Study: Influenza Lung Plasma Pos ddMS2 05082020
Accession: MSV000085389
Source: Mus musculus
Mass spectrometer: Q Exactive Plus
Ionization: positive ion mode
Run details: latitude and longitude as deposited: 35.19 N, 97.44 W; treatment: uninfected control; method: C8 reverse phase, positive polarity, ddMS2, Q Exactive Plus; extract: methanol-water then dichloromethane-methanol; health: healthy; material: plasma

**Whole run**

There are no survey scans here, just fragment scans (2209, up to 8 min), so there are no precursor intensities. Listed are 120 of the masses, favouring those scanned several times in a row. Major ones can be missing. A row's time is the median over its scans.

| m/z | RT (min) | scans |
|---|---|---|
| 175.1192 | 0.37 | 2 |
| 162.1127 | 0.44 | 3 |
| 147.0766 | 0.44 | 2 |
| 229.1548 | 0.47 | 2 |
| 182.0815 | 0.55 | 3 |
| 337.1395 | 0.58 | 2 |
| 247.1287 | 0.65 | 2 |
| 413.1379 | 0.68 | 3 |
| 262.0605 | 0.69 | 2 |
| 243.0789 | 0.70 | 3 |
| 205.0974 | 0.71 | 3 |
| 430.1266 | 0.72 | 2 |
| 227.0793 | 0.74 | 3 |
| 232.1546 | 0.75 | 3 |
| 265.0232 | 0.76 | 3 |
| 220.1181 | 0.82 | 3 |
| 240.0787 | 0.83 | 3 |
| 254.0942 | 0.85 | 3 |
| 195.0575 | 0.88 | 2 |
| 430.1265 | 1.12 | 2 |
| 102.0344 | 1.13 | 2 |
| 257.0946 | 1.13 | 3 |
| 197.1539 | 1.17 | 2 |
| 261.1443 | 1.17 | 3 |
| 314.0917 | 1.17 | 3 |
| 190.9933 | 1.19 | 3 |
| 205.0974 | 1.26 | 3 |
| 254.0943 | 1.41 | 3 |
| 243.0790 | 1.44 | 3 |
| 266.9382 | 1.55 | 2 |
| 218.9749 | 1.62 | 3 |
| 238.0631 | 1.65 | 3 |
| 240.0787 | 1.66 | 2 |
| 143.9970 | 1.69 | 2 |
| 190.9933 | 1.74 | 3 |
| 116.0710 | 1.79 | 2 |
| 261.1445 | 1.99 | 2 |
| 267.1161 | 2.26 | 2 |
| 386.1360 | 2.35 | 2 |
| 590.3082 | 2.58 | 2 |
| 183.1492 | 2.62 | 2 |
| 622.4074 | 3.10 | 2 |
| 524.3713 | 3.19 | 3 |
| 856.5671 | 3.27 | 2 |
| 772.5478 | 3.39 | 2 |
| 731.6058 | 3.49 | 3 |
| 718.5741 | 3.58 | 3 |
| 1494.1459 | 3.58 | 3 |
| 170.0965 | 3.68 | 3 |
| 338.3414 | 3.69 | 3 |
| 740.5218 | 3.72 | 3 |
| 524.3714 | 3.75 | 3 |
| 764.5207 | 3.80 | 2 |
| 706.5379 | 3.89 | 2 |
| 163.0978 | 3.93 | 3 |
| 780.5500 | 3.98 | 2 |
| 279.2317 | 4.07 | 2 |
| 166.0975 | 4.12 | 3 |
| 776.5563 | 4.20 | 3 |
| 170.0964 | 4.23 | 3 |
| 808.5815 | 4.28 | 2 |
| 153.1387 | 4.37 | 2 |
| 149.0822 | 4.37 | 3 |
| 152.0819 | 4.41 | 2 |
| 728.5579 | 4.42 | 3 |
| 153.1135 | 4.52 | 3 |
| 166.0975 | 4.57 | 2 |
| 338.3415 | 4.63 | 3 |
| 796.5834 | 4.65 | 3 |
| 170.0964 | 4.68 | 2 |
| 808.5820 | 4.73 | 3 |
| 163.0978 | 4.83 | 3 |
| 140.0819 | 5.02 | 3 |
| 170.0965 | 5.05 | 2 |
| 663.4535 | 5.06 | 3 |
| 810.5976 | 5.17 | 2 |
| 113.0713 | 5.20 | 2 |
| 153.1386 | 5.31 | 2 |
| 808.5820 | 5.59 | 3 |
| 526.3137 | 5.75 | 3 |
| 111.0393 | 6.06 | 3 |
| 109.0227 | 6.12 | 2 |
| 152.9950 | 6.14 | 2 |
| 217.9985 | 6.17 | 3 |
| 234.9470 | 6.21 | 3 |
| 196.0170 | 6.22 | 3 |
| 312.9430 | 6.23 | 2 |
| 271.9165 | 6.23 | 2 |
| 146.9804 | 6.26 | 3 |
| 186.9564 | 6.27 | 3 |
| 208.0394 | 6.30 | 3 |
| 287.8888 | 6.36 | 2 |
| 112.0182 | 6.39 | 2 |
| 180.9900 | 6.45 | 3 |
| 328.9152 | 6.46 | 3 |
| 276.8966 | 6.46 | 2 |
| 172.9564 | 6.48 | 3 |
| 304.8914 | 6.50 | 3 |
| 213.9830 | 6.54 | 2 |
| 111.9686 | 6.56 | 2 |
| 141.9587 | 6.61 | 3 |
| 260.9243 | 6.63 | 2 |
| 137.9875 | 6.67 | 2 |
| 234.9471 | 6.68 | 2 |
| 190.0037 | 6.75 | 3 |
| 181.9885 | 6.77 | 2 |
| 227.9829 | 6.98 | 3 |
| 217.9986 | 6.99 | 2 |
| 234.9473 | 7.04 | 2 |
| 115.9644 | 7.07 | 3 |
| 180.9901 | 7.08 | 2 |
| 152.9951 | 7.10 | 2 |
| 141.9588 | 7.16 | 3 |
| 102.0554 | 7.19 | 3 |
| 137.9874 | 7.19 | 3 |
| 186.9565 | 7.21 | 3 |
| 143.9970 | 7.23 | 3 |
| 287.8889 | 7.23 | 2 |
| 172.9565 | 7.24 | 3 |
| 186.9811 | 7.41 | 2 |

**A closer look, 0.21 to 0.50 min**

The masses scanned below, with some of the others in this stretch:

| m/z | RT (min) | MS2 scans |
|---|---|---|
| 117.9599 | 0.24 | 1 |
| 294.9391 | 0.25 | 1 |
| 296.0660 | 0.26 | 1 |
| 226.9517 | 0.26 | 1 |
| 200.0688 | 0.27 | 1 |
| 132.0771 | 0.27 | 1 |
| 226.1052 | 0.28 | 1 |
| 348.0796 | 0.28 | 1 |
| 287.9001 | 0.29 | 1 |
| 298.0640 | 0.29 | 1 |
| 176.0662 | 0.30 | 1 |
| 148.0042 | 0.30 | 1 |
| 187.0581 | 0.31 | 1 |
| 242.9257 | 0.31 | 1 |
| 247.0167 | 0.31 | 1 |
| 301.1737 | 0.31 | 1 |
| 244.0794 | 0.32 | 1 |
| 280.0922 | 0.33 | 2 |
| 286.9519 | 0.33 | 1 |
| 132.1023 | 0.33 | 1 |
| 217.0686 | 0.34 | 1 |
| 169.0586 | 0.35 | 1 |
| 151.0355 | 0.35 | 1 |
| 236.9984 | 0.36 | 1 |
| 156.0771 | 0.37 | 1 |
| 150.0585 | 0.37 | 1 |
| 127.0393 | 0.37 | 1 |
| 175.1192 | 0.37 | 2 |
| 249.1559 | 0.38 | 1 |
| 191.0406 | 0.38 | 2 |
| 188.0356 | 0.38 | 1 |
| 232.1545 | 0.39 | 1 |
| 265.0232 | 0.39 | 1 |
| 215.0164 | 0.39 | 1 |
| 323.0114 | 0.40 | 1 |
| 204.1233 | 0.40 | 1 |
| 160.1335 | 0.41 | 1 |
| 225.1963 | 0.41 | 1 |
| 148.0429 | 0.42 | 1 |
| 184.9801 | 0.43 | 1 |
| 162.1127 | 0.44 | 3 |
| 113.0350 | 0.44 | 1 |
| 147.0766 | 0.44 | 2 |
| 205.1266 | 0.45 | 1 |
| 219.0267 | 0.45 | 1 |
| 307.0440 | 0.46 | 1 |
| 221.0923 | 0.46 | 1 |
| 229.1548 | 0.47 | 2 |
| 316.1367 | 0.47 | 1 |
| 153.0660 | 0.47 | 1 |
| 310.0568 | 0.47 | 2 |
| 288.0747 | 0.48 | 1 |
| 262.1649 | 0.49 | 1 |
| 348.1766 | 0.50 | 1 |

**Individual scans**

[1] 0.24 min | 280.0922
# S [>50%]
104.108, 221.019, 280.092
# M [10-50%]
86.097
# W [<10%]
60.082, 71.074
Putatively Glycero-3-phosphocholine (C8H20NO6P, [M+Na]+): C[N+](C)(C)CCOP(=O)([O-])OCC(O)CO. Compound class: Lipids and lipid-like molecules > Glycerophospholipids.
Fragment ions: 60.082 = C3H10N+ protonated trimethylamine | 86.097 = C5H12N+ | 104.108 = C5H14NO+ choline | 221.019 = C5H11NaO6P+ (*CCOP(=O)([O-])OCC(O)CO) | 280.092 = precursor

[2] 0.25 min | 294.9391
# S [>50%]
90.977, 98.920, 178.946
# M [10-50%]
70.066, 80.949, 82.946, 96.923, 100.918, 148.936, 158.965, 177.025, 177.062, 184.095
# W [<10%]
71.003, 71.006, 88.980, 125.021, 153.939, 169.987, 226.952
Likely salt cluster ion. Estimated probability 0.80.

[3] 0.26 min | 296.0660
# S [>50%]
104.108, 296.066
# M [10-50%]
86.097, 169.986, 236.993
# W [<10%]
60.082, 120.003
Appears at about the same time as scan 1, and together they fit one molecule, C8H20NO6P, as [M+Na]+ there and [M+K]+ here. [M+K]+ of C8H20NO6P, probably Glycero-3-phosphocholine, C[N+](C)(C)CCOP(=O)([O-])OCC(O)CO. Estimated probability 0.79.
Ranked candidates for C8H20NO6P [M+K]+: 0.79 Glycero-3-phosphocholine, C[N+](C)(C)CCOP(=O)([O-])OCC(O)CO | 0.21 none of these
Fragment ions: 86.097 = C5H12N+ | 104.108 = C5H14NO+ choline | 236.993 = C5H11KO6P+ (*CCOP(=O)([O-])OCC(O)CO) | 296.066 = precursor

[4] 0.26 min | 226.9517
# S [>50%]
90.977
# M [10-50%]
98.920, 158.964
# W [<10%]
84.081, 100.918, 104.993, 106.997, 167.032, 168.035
Likely salt cluster ion. Estimated probability 0.97.

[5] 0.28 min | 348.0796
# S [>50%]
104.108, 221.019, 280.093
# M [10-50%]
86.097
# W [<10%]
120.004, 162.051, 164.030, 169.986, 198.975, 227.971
Low-mass fragments fit 104.108 C5H14NO+, 86.097 C5H12N+. Often a marker: 104.108 (choline), 86.097 (leucine or isoleucine immonium); isomers are possible. Candidate ion formulas, none certain: C19H14N3O2S+ 0.43.

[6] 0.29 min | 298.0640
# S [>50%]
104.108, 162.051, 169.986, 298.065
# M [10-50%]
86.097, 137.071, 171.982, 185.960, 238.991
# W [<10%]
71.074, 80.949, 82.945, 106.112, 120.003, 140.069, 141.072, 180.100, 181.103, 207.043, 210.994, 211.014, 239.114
Losses from the precursor: C3H9N to 238.991. Low-mass fragments fit 86.097 C5H12N+. Often a marker: 86.097 (leucine or isoleucine immonium); isomers are possible.

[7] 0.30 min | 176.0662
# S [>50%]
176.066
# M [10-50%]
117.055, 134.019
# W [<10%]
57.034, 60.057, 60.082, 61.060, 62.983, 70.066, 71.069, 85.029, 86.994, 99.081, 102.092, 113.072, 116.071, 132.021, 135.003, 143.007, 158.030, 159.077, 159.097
Losses from the precursor: C3H6 to 134.019. Low-mass fragments fit 113.072 C5H9N2O+.

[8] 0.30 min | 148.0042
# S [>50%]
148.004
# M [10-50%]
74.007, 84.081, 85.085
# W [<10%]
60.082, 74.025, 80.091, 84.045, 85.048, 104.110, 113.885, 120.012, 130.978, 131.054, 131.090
The ion is C2H7NNaO3S+. Another ion of the same compound would help confirm this.

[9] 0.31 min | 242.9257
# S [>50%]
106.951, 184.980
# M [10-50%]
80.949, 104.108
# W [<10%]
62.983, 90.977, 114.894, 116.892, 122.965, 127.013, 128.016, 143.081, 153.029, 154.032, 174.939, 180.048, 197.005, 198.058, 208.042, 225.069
Likely inorganic or metal-containing ion. This scan alone may not settle the call. Estimated probability 0.78.

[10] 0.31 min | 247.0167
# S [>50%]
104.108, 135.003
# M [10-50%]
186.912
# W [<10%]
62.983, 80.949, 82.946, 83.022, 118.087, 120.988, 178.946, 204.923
No annotation.

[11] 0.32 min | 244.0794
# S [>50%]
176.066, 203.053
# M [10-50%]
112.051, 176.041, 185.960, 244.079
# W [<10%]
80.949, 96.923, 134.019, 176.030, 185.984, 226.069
Tentative composition C8H15NNaO6+. This scan alone may not settle the call.

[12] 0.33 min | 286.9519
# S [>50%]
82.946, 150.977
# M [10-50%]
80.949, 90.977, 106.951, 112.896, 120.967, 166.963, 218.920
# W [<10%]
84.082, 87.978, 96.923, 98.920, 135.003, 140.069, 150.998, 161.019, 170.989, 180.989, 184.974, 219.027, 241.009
Likely inorganic or metal-containing ion. Estimated probability 0.65.

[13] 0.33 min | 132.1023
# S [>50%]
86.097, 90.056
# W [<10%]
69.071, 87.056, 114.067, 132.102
[M+H]+ of C6H13NO2; a weak lead is Leucine, CC(C)CC(N)C(=O)O or something close to it. Estimated probability 0.55.
Fragment ions: 69.071 = C5H9+ (CH5NO2 lost) | 86.097 = C5H12N+ (CH2O2 lost) | 90.056 = C3H8NO2+ (C3H6 lost) | 132.102 = precursor

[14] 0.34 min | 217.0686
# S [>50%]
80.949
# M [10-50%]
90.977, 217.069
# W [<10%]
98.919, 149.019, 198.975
Likely inorganic or metal-containing ion. Estimated probability 0.80.

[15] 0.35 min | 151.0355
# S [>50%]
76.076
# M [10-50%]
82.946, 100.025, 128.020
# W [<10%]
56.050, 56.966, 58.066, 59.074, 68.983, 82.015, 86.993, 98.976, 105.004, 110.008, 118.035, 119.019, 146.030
Probably not a sample metabolite as such: magnesium adduct ion, MgC5H7N2O2+. This scan alone may not settle the call. Estimated probability 0.77.

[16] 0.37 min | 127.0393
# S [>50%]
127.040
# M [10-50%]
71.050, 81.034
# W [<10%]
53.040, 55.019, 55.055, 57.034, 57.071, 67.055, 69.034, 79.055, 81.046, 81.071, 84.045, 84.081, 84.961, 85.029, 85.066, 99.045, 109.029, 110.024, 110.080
Losses from the precursor: H2O to 109.029, CO to 99.045, CH2O2 to 81.034, C2H2O3 to 53.040. Low-mass fragments fit 109.029 C6H5O2+, 99.045 C5H7O2+, 85.029 C4H5O2+, 81.046 C4H5N2+, 81.034 C5H5O+, 79.055 C6H7+, 71.050 C4H7O+, 69.034 C4H5O+, 67.055 C5H7+, 57.034 C3H5O+, 55.055 C4H7+, 55.019 C3H3O+, 53.040 C4H5+.

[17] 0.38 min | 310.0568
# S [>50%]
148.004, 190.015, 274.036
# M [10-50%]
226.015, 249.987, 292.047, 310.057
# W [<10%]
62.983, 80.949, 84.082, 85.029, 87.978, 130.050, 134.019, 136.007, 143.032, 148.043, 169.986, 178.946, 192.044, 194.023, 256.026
Ion C8H17NNaO8S+, likely [M+Na]+ of C8H17NO8S; structure open. Estimated probability 0.83.
Ranked candidates for C8H17NO8S [M+Na]+: 0.18 O=CC(NCCS(=O)(=O)O)C(O)C(O)C(O)CO (in silico) | 0.82 none of these
Fragment ions: 84.082 = C5H10N+ | 85.029 = C4H5O2+ | 136.007 = C3H6NO3S+ | 143.032 = C4H8NaO4+ | 148.004 = C2H7NNaO3S+ | 148.043 = C5H10NO2S+ | 190.015 = C4H9NNaO4S+ | 292.047 = C8H15NNaO7S+ (H2O lost) | 310.057 = precursor

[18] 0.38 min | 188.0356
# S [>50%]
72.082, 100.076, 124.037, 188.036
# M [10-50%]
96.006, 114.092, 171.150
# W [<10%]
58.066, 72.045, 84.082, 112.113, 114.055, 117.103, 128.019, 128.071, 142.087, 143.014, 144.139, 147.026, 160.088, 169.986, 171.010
[M+Na]+ of C5H11NO3S, probably Methionine sulfoxide, C[S+]([O-])CCC(N)C(=O)O. Estimated probability 0.84.
Ranked candidates for C5H11NO3S [M+Na]+: 0.84 Methionine sulfoxide, C[S+]([O-])CCC(N)C(=O)O | 0.16 none of these
Fragment ions: 58.066 = C3H8N+ | 72.045 = C3H6NO+ | 72.082 = C4H10N+ | 84.082 = C5H10N+ | 96.006 = C2H3NNaO2+ (C3H8OS lost) | 100.076 = C5H10NO+ (HNaO2S lost) | 114.055 = C5H8NO2+ | 124.037 = C4H7NNaO2+ (CH4OS lost) | 143.014 = C4H8NaO2S+ (CH3NO lost) | 188.036 = precursor

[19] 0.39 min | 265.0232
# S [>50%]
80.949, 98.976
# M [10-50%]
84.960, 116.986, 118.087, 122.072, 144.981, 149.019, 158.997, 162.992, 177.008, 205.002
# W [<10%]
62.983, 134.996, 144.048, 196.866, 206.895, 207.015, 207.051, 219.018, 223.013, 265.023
Losses from the precursor: C2H4O2 to 205.002, C6H12O6 to 84.960.

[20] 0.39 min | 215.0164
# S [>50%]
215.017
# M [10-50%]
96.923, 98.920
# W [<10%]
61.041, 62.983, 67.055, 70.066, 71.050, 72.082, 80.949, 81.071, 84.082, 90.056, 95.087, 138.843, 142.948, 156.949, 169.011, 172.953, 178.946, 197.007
Likely inorganic or metal-containing ion. Estimated probability 0.80.

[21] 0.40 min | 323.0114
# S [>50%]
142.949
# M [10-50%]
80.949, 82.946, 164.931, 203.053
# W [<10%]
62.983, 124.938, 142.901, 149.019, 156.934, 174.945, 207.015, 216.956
Likely inorganic or metal-containing ion. Estimated probability 0.80.

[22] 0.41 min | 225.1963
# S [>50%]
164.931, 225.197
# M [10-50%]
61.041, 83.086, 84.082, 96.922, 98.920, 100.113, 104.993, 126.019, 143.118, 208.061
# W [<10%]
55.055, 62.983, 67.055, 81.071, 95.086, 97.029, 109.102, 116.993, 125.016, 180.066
Tentative composition C13H25N2O+. This scan alone may not settle the call.

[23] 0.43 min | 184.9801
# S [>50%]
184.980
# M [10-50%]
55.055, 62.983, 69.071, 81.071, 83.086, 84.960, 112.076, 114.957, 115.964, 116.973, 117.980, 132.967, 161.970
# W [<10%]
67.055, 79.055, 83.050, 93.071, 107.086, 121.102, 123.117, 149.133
Likely inorganic or metal-containing ion. This scan alone may not settle the call. Estimated probability 0.78.

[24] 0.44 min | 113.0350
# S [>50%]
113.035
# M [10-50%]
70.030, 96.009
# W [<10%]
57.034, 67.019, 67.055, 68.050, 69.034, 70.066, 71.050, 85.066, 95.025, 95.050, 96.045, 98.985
[M+H]+ of C4H4N2O2, probably Uracil, O=c1cc[nH]c(=O)[nH]1. Estimated probability 0.79. Likely class: Diazines.
Ranked candidates for C4H4N2O2 [M+H]+: 0.79 Uracil, O=c1cc[nH]c(=O)[nH]1 | 0.21 none of these
Fragment ions: 70.030 = C3H4NO+ (HNCO lost) | 95.025 = C4H3N2O+ (H2O lost) | 96.009 = C4H2NO2+ (NH3 lost) | 113.035 = precursor

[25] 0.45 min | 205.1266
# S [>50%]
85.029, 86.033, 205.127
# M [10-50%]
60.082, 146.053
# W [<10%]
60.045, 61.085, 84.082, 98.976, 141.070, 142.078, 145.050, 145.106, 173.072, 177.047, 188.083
The ion is C9H18NO4+. Estimated probability 0.98. Likely class: Carboxylic acids and derivatives. The selected precursor is its M+1 isotope peak.

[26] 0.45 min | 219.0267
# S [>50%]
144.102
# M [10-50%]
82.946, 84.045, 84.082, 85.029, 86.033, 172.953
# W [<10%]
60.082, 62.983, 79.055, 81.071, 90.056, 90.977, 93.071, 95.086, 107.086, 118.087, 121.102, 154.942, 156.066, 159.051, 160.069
Low-mass fragments fit 90.056 C3H8NO2+, 85.029 C4H5O2+, 84.045 C4H6NO+. Often a marker: 85.029 (the acylcarnitine marker); isomers are possible.

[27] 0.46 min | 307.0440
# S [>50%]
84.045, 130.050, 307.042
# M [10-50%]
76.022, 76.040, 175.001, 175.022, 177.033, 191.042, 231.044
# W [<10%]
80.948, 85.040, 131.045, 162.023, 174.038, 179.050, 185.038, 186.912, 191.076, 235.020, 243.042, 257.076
Low-mass fragments fit 130.050 C5H8NO3+, 85.040 C3H5N2O+, 84.045 C4H6NO+, 76.040 C2H6NO2+. Often a marker: 84.045 (glutamate or glutamine fragment); isomers are possible. Candidate ion formulas, none certain: C8H12N4O7P+ 0.25.

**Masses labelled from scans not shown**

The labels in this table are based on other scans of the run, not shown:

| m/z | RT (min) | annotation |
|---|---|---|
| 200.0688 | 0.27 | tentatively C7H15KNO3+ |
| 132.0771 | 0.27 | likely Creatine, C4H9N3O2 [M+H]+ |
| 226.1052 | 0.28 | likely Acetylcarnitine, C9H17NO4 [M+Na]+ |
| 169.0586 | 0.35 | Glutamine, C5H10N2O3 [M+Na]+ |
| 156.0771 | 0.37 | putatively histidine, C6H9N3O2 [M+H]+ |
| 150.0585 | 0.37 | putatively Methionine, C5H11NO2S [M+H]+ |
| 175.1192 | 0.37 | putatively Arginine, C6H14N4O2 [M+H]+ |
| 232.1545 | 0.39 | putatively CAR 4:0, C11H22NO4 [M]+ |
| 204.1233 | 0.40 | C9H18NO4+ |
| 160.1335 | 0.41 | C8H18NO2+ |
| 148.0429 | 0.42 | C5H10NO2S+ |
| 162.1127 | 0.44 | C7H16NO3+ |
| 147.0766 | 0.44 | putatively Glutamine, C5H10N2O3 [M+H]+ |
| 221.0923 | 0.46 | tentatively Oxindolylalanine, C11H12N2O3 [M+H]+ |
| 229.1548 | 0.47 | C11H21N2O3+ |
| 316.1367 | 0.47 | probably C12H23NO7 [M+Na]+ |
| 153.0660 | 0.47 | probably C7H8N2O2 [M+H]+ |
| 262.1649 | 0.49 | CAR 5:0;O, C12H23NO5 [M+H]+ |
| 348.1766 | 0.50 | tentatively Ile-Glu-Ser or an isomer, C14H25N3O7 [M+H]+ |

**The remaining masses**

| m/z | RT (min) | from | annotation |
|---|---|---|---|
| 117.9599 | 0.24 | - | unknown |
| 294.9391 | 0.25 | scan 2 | probably a salt cluster ion |
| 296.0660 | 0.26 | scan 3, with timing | probably [M+K]+ of the molecule that gives 280.0922 (putatively Glycero-3-phosphocholine) |
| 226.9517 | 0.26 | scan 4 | probably a salt cluster ion |
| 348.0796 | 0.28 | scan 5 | unknown |
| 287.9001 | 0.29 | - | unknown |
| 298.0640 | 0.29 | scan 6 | unknown |
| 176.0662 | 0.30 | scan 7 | unknown |
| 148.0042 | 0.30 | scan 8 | probably C2H7NNaO3S+ |
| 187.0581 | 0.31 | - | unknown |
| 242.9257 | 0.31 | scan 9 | probably an inorganic or metal-containing ion |
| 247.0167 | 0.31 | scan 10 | unknown |
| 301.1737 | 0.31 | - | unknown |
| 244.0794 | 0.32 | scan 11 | tentatively C8H15NNaO6+ |
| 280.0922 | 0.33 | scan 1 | putatively Glycero-3-phosphocholine, C8H20NO6P [M+Na]+ |
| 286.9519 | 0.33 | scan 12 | probably an inorganic or metal-containing ion |
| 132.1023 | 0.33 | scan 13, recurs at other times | tentatively Leucine or an isomer, C6H13NO2 [M+H]+ (perhaps background, or a peak's tail) |
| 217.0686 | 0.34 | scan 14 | probably an inorganic or metal-containing ion |
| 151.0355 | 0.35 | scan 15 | probably a magnesium adduct ion |
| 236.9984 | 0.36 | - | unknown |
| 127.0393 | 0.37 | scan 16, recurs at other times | unknown (perhaps background, or a peak's tail) |
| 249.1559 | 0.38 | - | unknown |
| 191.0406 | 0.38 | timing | probably [M+2Na-H]+ of the molecule that gives 147.0766 (putatively Glutamine) |
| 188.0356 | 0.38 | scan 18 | likely Methionine sulfoxide, C5H11NO3S [M+Na]+ |
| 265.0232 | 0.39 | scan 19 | unknown |
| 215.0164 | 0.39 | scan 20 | probably an inorganic or metal-containing ion |
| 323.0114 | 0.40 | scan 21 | probably an inorganic or metal-containing ion |
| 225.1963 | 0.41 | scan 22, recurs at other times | tentatively C13H25N2O+ (perhaps background, or a peak's tail) |
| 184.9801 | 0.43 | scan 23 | probably an inorganic or metal-containing ion |
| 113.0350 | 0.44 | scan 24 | likely Uracil, C4H4N2O2 [M+H]+ |
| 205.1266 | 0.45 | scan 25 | perhaps an isotope peak of C9H18NO4+ |
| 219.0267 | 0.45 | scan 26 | unknown |
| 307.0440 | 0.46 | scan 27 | unknown |
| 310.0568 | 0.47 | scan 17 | probably C8H17NO8S [M+Na]+ |
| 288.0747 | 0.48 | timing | probably [M+H]+ of the molecule that gives 310.0568 (C8H17NO8S) |

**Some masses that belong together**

- At 0.33 min, 2 masses probably come from one molecule, putatively Glycero-3-phosphocholine (C8H20NO6P): 280.0922 [M+Na]+ and 296.0660 [M+K]+.
- At 0.44 min, 2 masses probably come from one molecule, putatively Glutamine (C5H10N2O3): 147.0766 [M+H]+ and 191.0406 [M+2Na-H]+.
- At 0.47 min, 2 masses probably come from one molecule, C8H17NO8S: 310.0568 [M+Na]+ and 288.0747 [M+H]+.